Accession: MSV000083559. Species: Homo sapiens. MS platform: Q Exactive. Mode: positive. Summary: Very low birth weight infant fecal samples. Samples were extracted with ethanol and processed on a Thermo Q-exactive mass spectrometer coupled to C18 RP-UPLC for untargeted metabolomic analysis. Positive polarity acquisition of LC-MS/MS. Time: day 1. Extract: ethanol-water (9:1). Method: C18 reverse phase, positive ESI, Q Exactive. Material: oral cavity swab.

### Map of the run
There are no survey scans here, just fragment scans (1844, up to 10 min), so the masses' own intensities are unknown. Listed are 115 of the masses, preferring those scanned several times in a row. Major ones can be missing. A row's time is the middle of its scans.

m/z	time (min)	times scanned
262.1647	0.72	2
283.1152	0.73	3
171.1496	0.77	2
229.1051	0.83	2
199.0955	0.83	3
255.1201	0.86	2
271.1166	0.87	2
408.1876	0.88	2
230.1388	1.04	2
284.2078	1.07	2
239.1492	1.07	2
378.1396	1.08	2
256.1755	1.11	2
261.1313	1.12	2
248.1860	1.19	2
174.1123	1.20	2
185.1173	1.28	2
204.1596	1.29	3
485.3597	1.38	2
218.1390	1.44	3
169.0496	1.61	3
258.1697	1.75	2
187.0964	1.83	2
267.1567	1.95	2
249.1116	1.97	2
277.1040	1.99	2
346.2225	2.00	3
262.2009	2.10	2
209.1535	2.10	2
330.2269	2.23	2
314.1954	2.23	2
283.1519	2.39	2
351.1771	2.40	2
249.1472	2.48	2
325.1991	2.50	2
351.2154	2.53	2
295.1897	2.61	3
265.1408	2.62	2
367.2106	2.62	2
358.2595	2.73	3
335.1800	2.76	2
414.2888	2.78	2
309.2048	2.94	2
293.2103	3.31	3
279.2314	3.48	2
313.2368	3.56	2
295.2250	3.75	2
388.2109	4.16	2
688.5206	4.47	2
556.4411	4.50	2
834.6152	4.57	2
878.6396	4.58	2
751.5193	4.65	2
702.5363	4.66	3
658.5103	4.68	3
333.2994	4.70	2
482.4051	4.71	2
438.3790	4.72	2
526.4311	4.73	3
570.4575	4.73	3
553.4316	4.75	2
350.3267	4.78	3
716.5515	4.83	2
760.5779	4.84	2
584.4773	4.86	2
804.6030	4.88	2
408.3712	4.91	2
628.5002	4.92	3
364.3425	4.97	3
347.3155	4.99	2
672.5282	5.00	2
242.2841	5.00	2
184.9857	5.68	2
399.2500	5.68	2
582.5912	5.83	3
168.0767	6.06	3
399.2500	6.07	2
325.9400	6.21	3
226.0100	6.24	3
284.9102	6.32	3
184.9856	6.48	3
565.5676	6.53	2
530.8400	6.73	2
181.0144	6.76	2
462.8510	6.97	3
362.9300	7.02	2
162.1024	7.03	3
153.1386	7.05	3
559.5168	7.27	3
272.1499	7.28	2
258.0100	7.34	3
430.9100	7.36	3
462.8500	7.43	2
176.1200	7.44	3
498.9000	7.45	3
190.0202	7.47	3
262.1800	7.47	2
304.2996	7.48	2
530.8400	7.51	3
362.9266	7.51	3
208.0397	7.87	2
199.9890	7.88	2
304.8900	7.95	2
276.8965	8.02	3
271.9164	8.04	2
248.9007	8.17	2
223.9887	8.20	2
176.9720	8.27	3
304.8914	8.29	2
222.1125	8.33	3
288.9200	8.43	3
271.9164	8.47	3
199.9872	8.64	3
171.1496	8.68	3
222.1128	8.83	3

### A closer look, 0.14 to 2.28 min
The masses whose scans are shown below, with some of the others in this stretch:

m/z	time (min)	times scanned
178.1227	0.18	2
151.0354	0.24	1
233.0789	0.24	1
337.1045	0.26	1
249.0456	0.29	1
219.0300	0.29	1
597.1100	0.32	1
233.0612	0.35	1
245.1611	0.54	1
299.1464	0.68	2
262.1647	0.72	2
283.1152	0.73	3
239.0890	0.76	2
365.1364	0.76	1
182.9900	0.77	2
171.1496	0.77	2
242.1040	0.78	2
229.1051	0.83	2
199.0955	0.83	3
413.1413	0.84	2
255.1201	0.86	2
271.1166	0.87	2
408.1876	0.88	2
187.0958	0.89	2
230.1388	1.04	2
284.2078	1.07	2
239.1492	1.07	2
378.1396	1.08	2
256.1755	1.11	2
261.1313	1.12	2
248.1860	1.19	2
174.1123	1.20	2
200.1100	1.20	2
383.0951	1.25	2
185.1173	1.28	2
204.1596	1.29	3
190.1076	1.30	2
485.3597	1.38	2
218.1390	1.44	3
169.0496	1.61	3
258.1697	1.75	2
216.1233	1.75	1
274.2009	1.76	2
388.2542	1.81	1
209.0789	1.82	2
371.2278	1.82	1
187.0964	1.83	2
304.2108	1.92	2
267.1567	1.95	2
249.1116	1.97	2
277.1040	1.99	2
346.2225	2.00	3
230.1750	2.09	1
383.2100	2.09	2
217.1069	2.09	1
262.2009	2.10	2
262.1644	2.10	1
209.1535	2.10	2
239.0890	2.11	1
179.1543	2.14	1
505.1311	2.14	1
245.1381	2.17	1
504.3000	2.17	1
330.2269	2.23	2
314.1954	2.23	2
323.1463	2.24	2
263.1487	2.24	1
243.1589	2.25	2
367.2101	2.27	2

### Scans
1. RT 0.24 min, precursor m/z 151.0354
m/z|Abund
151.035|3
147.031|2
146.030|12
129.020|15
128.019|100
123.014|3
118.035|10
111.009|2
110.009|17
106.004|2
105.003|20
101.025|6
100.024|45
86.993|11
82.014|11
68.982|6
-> Probably not a sample metabolite as such: magnesium adduct ion, MgC5H7N2O2+.

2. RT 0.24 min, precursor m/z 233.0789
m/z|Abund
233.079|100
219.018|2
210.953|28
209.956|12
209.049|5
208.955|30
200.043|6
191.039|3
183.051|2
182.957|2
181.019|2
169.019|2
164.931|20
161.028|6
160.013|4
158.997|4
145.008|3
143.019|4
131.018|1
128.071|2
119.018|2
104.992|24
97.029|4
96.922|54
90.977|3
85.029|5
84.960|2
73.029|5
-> Best ion formula, uncertain: C11H14NaO4+. This scan alone may not settle the call.

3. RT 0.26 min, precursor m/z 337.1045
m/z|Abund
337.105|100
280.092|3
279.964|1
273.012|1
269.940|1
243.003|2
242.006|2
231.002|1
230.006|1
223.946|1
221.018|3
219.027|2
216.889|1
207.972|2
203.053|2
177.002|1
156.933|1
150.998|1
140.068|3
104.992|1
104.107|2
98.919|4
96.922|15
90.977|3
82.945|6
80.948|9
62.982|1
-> The ion is C18H18NaO5+. This ion alone may not settle the call.

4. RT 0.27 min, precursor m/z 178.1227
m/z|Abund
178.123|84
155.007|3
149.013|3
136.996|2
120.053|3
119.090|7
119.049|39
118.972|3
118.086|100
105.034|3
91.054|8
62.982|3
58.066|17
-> The ion is C11H16NO+.

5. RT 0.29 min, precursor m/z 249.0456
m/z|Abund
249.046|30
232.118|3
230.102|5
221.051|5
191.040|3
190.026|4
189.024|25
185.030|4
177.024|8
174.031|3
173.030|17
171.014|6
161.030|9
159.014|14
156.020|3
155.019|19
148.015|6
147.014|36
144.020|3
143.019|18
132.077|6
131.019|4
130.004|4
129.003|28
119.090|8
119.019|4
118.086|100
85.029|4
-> Losses from the precursor: C2H4O2 to 189.024. Ranked ion formulas (unconfirmed): C9H14ClN2O2S+, score 0.17. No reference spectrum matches.

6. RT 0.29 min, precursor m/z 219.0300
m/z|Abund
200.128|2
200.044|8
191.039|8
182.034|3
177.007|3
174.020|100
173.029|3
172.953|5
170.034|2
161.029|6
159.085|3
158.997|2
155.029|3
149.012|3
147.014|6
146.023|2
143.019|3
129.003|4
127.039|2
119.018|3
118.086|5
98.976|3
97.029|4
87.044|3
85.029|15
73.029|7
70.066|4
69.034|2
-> Formula: undetermined. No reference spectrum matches.

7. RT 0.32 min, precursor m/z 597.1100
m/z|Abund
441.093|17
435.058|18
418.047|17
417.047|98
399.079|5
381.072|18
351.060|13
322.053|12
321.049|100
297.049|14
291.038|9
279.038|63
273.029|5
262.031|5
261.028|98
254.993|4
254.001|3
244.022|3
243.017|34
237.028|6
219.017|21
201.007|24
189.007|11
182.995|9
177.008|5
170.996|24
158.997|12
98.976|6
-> Losses from the precursor: C6H10O5 to 435.058, C6H12O6 to 417.047. Formula: undetermined. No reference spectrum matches.

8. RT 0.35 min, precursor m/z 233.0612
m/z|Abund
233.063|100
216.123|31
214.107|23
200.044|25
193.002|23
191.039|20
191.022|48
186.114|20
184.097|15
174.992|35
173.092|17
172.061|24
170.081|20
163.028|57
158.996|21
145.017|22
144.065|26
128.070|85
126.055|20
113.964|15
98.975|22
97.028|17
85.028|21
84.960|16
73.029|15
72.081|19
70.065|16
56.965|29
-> By mass alone: 173.092 C7H13N2O3+, 97.028 C5H5O2+, 73.029 C3H5O2+, 72.081 C4H10N+, 70.065 C4H8N+. Often a marker: 70.065 (proline immonium); isomers are possible. Formula: undetermined. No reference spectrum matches.

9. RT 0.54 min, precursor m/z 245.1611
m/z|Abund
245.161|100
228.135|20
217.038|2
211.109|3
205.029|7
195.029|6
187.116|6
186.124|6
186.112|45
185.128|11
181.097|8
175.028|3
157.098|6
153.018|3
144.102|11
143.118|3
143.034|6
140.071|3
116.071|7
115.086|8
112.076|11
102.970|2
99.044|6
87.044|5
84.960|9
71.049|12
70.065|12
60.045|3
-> C10H21N4O3+; most likely C10H20N4O3 as [M+H]+. No structure assigned. Likely class: Carboxylic acids and derivatives.
Peaks: 245.161 C10H21N4O3+ precursor; 228.135 C10H18N3O3+ loss of NH3; 186.124 C8H16N3O2+ loss of C2H5NO; 186.112 C9H16NO3+ loss of CH5N3; 185.128 C9H17N2O2+ loss of CH4N2O; 181.097 C9H13N2O2+; 157.098 C7H13N2O2+ loss of C3H8N2O; 144.102 C7H14NO2+; 143.118 C7H15N2O+; 140.071 C7H10NO2+; 116.071 C5H10NO2+; 115.086 C5H11N2O+; 112.076 C6H10NO+; 99.044 C5H7O2+; 87.044 C4H7O2+; 71.049 C4H7O+; 70.065 C4H8N+; 60.045 C2H6NO+
Structure candidates for C10H20N4O3 [M+H]+, most likely first: CCOC(=O)C(CCCN=C(N)N)NC(C)=O: 15%; other: 85%

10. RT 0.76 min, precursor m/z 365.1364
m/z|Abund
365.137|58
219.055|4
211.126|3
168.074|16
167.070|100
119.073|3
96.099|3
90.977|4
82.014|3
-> The ion is C20H22NaO5+. This ion alone may not settle the call.
Peaks: 365.137 C20H22NaO5+ precursor; 167.070 C9H11O3+

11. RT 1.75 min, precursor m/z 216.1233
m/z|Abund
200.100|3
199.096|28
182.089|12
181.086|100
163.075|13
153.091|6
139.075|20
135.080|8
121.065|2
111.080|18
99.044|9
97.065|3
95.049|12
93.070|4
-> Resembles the [M+CH3CN+H]+ spectrum of methyl 3,4,5-trihydroxycyclohexene-1-carboxylate (COC(=O)C1=CC(O)C(O)C(O)C1, m/z 230.1023); the precursor differs by +H2 -O. Formula C8H14O4, [M+CH3CN+H]+. The formula is firmer than the structure.
Peaks: 199.096 C10H15O4+ loss of NH3; 181.086 C10H13O3+ loss of H2O + NH3; 163.075 C10H11O2+ loss of 2 H2O + NH3; 153.091 C9H13O2+ loss of CH5NO2; 139.075 C8H11O2+ loss of C2H7NO2; 135.080 C9H11O+; 121.065 C8H9O+; 111.080 C7H11O+; 97.065 C6H9O+; 93.070 C7H9+

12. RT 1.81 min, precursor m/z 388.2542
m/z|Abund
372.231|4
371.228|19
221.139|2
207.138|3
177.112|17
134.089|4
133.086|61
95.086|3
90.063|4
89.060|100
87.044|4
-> [M+NH4]+ of C16H34O9, probably Octaethylene glycol, OCCOCCOCCOCCOCCOCCOCCOCCO. Likely class: Organooxygen compounds.
Peaks: 371.228 C16H35O9+ loss of NH3; 177.112 C8H17O4+ (*CCOCCOCCOCCO); 133.086 C6H13O3+ (*CCOCCOCCO); 89.060 C4H9O2+ (*CCOCCO)
Structure candidates for C16H34O9 [M+NH4]+, most likely first: Octaethylene glycol, OCCOCCOCCOCCOCCOCCOCCOCCO: 90%; other: 10%

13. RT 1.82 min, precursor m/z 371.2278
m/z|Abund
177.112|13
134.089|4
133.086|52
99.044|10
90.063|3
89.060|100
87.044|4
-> Comes out with scan 12, and together they fit one molecule, C16H34O9, as [M+NH4]+ there and [M+H]+ here. The ion is then C16H35O9+.
Peaks: 177.112 C8H17O4+; 133.086 C6H13O3+; 99.044 C5H7O2+; 89.060 C4H9O2+; 87.044 C4H7O2+

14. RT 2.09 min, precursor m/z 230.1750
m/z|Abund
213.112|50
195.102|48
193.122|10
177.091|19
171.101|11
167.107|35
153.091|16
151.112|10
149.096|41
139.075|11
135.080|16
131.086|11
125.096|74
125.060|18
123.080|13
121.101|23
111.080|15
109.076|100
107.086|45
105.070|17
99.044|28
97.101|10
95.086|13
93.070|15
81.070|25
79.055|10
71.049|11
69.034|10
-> The ion is C12H24NO3+.
Peaks: 171.101 C9H15O3+ loss of C3H9N; 167.107 C10H15O2+; 153.091 C9H13O2+; 151.112 C10H15O+; 149.096 C10H13O+; 135.080 C9H11O+; 131.086 C10H11+; 125.096 C8H13O+; 125.060 C7H9O2+; 123.080 C8H11O+; 121.101 C9H13+; 107.086 C8H11+; 105.070 C8H9+; 99.044 C5H7O2+; 97.101 C7H13+; 95.086 C7H11+; 93.070 C7H9+; 81.070 C6H9+; 79.055 C6H7+; 71.049 C4H7O+; 69.034 C4H5O+

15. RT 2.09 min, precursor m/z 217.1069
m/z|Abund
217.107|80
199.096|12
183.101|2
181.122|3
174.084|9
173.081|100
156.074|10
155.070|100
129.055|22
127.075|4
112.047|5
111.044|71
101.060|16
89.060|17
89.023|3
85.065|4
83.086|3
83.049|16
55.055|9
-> [M+H]+ of C10H16O5; best candidate, uncertain: Lactone G (AA-DEG), O=C1CCCCC(=O)OCCOCCO1.
Peaks: 217.107 C10H17O5+ precursor; 199.096 C10H15O4+ loss of H2O; 173.081 C8H13O4+ loss of C2H4O; 155.070 C8H11O3+ loss of C2H6O2; 129.055 C6H9O3+ loss of C4H8O2; 127.075 C7H11O2+ loss of C3H6O3; 111.044 C6H7O2+; 101.060 C5H9O2+; 89.060 C4H9O2+; 83.049 C5H7O+; 55.055 C4H7+
Structure candidates for C10H16O5 [M+H]+, most likely first: Lactone G (AA-DEG), O=C1CCCCC(=O)OCCOCCO1: 63%; other: 37%

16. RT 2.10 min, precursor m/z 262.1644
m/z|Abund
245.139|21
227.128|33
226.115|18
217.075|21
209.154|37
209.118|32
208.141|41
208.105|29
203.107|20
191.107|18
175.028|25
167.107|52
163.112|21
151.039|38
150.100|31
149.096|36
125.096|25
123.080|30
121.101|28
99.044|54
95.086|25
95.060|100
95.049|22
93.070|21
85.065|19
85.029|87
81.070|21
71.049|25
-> C12H24NO5+; most likely C12H20O5 as [M+NH4]+. No structure assigned.
Peaks: 245.139 C12H21O5+ loss of NH3; 227.128 C12H19O4+ loss of H2O + NH3; 209.118 C12H17O3+ loss of 2 H2O + NH3; 191.107 C12H15O2+; 167.107 C10H15O2+; 163.112 C11H15O+; 149.096 C10H13O+; 125.096 C8H13O+; 123.080 C8H11O+; 121.101 C9H13+; 99.044 C5H7O2+; 95.086 C7H11+; 95.049 C6H7O+; 93.070 C7H9+; 85.065 C5H9O+; 85.029 C4H5O2+; 81.070 C6H9+; 71.049 C4H7O+

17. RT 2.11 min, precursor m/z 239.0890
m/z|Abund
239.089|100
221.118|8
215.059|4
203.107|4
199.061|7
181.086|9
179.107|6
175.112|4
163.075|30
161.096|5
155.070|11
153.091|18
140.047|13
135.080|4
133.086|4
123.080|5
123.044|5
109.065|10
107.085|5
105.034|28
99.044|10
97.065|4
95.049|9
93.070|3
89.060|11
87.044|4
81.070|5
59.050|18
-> Elutes with scan 15, and together they fit one molecule, C10H16O5, as [M+H]+ there and [M+Na]+ here. That would make the ion C10H16NaO5+.
Peaks: 239.089 C10H16NaO5+ precursor; 181.086 C10H13O3+; 163.075 C10H11O2+; 155.070 C8H11O3+ loss of C2H5NaO2; 153.091 C9H13O2+ loss of CH3NaO3; 140.047 C7H8O3+•; 135.080 C9H11O+; 133.086 C6H13O3+; 123.080 C8H11O+; 123.044 C7H7O2+; 109.065 C7H9O+; 107.085 C8H11+; 105.034 C7H5O+; 99.044 C5H7O2+; 97.065 C6H9O+; 95.049 C6H7O+; 93.070 C7H9+; 89.060 C4H9O2+; 87.044 C4H7O2+; 81.070 C6H9+; 59.050 C3H7O+

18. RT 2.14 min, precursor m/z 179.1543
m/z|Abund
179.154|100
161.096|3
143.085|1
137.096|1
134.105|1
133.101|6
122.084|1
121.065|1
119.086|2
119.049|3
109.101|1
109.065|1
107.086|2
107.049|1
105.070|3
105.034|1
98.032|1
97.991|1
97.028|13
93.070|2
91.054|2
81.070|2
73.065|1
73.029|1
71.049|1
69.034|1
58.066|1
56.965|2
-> C11H19N2+; most likely C11H18N2 as [M+H]+. No structure assigned.

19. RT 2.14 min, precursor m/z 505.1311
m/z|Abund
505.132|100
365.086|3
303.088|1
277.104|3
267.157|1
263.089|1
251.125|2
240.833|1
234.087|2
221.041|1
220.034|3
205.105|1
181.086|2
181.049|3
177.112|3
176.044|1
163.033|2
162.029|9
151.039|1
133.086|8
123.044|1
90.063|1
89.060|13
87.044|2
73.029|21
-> Tentatively 4-Hydroxy-2-methoxyphenol 1-O-(6-O-syringoyl)glucoside, COc1cc(O)ccc1OC1OC(COC(=O)c2cc(OC)c(O)c(OC)c2)C(O)C(O)C1O or a related isomer (C22H26O12, [M+Na]+). Likely class: Tannins.
Peaks: 505.132 C22H26NaO12+ precursor; 277.104 C13H18NaO5+; 263.089 C12H16NaO5+; 251.125 C12H20NaO4+; 220.034 C9H9NaO5+•; 181.086 C10H13O3+; 181.049 C9H9O4+; 177.112 C8H17O4+; 162.029 C7H7NaO3+•; 151.039 C8H7O3+; 133.086 C6H13O3+; 89.060 C4H9O2+; 87.044 C4H7O2+; 73.029 C3H5O2+
Structure candidates for C22H26O12 [M+Na]+, most likely first: 4-Hydroxy-2-methoxyphenol 1-O-(6-O-syringoyl)glucoside, COc1cc(O)ccc1OC1OC(COC(=O)c2cc(OC)c(O)c(OC)c2)C(O)C(O)C1O: 18%; COc1cc(OC2OC(COC(=O)c3cc(OC)c(O)c(OC)c3)C(O)C(O)C2O)ccc1O: 12%; other: 70%

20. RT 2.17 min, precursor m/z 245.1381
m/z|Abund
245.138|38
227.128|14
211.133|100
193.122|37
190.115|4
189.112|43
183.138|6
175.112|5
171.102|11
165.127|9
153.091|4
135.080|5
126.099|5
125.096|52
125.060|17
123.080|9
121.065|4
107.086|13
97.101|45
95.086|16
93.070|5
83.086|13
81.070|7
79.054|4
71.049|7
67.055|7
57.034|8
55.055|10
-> Comes out with scan 16, and the two masses fit one molecule, C12H20O5, as [M+NH4]+ there and [M+H]+ here. That would make the ion C12H21O5+.
Peaks: 245.138 C12H21O5+ precursor; 227.128 C12H19O4+ loss of H2O; 189.112 C9H17O4+ loss of C3H4O; 183.138 C11H19O2+ loss of CH2O3; 171.102 C9H15O3+ loss of C3H6O2; 165.127 C11H17O+ loss of CH4O4; 135.080 C9H11O+; 125.096 C8H13O+; 125.060 C7H9O2+; 123.080 C8H11O+; 121.065 C8H9O+; 107.086 C8H11+; 97.101 C7H13+; 95.086 C7H11+; 93.070 C7H9+; 83.086 C6H11+; 81.070 C6H9+; 79.054 C6H7+; 71.049 C4H7O+; 67.055 C5H7+; 57.034 C3H5O+; 55.055 C4H7+

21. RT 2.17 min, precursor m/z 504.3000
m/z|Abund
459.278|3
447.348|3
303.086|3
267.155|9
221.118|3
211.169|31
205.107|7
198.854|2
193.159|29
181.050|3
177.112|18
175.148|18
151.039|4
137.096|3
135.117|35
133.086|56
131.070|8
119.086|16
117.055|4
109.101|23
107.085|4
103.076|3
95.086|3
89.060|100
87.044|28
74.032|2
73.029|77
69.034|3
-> C21H46NO12+; most likely C21H42O12 as [M+NH4]+. No structure assigned. Likely class: Carboxylic acids and derivatives.
Peaks: 211.169 C13H23O2+; 205.107 C9H17O5+; 193.159 C13H21O+; 177.112 C8H17O4+; 175.148 C13H19+; 135.117 C10H15+; 133.086 C6H13O3+; 131.070 C6H11O3+; 119.086 C9H11+; 109.101 C8H13+; 107.085 C8H11+; 89.060 C4H9O2+; 87.044 C4H7O2+; 73.029 C3H5O2+

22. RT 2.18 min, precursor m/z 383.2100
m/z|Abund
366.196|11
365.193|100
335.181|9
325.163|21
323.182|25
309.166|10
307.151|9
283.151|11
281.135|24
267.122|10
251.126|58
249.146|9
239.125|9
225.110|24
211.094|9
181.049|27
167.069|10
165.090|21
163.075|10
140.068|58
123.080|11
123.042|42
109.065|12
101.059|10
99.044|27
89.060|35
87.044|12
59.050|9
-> By mass alone: 109.065 C7H9O+, 99.044 C5H7O2+, 89.060 C4H9O2+, 87.044 C4H7O2+, 59.050 C3H7O+. Often a marker: 89.060 (polyethylene glycol unit); isomers are possible. Formula: undetermined. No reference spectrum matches.

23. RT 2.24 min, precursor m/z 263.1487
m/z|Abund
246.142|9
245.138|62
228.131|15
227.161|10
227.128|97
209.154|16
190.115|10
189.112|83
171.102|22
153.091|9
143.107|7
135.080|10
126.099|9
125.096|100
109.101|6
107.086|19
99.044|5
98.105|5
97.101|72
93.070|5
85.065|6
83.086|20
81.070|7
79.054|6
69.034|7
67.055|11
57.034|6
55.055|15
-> Tentative: MG 9:1;O2 (C12H22O6, [M+H]+).
Peaks: 245.138 C12H21O5+ loss of H2O; 227.128 C12H19O4+ loss of 2 H2O; 189.112 C9H17O4+ loss of C3H6O2; 171.102 C9H15O3+ loss of C3H8O3; 153.091 C9H13O2+; 143.107 C8H15O2+; 135.080 C9H11O+; 125.096 C8H13O+; 109.101 C8H13+; 107.086 C8H11+; 97.101 C7H13+; 93.070 C7H9+; 83.086 C6H11+; 81.070 C6H9+; 79.054 C6H7+; 69.034 C4H5O+; 67.055 C5H7+; 57.034 C3H5O+; 55.055 C4H7+

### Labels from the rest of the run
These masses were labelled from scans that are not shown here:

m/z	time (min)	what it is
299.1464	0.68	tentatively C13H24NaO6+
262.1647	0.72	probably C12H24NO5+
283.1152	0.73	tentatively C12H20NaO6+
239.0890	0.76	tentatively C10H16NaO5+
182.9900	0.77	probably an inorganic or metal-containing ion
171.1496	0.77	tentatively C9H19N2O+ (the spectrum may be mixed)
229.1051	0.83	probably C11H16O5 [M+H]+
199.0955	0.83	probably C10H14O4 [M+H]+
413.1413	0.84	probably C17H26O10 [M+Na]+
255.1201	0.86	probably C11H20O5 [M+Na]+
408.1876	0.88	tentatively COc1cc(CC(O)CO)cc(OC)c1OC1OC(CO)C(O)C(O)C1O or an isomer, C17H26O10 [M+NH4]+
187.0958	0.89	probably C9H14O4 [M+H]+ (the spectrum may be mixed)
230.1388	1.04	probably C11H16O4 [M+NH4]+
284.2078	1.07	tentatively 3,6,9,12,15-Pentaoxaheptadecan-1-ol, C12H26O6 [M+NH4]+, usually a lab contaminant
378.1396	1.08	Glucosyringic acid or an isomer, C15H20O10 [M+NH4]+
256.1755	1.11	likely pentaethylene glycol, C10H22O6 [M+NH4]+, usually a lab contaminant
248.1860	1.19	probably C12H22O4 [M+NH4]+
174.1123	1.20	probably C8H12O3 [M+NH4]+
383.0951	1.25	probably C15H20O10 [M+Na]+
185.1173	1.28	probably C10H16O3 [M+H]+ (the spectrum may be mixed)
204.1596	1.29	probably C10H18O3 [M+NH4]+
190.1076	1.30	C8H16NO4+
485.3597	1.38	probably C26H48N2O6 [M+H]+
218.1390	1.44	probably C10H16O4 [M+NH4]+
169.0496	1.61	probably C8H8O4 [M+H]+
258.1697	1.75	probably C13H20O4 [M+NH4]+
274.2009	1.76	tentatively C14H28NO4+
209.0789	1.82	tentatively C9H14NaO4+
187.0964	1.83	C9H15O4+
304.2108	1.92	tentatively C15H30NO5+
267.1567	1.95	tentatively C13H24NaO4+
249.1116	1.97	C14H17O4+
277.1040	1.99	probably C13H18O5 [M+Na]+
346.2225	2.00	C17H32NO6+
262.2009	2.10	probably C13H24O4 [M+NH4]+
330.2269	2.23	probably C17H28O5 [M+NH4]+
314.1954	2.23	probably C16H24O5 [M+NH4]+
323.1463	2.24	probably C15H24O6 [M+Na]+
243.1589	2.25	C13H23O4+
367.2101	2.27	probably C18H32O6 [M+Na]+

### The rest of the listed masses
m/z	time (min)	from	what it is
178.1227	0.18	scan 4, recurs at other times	probably C11H16NO+ (perhaps background, or a peak's tail)
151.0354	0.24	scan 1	probably a magnesium adduct ion
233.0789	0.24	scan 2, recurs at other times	tentatively C11H14NaO4+ (perhaps background, or a peak's tail)
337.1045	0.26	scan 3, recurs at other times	probably C18H18NaO5+ (perhaps background, or a peak's tail)
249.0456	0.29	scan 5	unknown
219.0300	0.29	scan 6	unknown
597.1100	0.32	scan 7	unknown
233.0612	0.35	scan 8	unknown
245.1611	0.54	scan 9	probably C10H20N4O3 [M+H]+
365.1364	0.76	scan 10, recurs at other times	probably C20H22NaO5+ (perhaps background, or a peak's tail)
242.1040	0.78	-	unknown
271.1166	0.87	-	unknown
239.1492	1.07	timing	probably [M+H]+ of the molecule that gives 256.1755 (likely pentaethylene glycol), usually a lab contaminant
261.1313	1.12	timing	probably [M+Na]+ of the molecule that gives 256.1755 (likely pentaethylene glycol), usually a lab contaminant
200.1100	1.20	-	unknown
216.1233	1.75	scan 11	probably C8H14O4 [M+CH3CN+H]+
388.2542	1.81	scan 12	likely Octaethylene glycol, C16H34O9 [M+NH4]+, usually a lab contaminant
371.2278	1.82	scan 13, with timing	probably [M+H]+ of the molecule that gives 388.2542 (likely Octaethylene glycol), usually a lab contaminant
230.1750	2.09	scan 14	C12H24NO3+
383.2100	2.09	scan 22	unknown
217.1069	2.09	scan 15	tentatively Lactone G (AA-DEG), C10H16O5 [M+H]+, usually a lab contaminant
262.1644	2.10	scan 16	probably C12H20O5 [M+NH4]+
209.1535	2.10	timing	probably [M+H-2H2O]+ of the molecule that gives 262.2009 (C13H24O4)
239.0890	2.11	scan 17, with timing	probably [M+Na]+ of the molecule that gives 217.1069 (tentatively Lactone G (AA-DEG)), usually a lab contaminant
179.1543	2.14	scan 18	probably C11H18N2 [M+H]+
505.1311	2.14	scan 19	tentatively 4-Hydroxy-2-methoxyphenol 1-O-(6-O-syringoyl)glucoside or an isomer, C22H26O12 [M+Na]+
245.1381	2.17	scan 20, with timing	probably [M+H-H2O]+ of the molecule that gives 263.1487 (tentatively MG 9:1;O2 or an isomer)
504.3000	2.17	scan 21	probably C21H42O12 [M+NH4]+
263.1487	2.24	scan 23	tentatively MG 9:1;O2 or an isomer, C12H22O6 [M+H]+

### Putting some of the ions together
- At 1.11 min, 3 masses probably come from one molecule, likely pentaethylene glycol (C10H22O6), usually a lab contaminant: 256.1755 [M+NH4]+, 239.1492 [M+H]+ and 261.1313 [M+Na]+.
- At 1.81 min, 2 masses probably come from one molecule, likely Octaethylene glycol (C16H34O9), usually a lab contaminant: 388.2542 [M+NH4]+ and 371.2278 [M+H]+.
- At 2.09 min, 2 masses probably come from one molecule, tentatively Lactone G (AA-DEG) (C10H16O5), usually a lab contaminant: 217.1069 [M+H]+ and 239.0890 [M+Na]+.
- At 2.10 min, 2 masses probably come from one molecule, C13H24O4: 262.2009 [M+NH4]+ and 209.1535 [M+H-2H2O]+.
- At 2.24 min, 2 masses probably come from one molecule, tentatively MG 9:1;O2 or an isomer (C12H22O6): 263.1487 [M+H]+ and 245.1381 [M+H-H2O]+.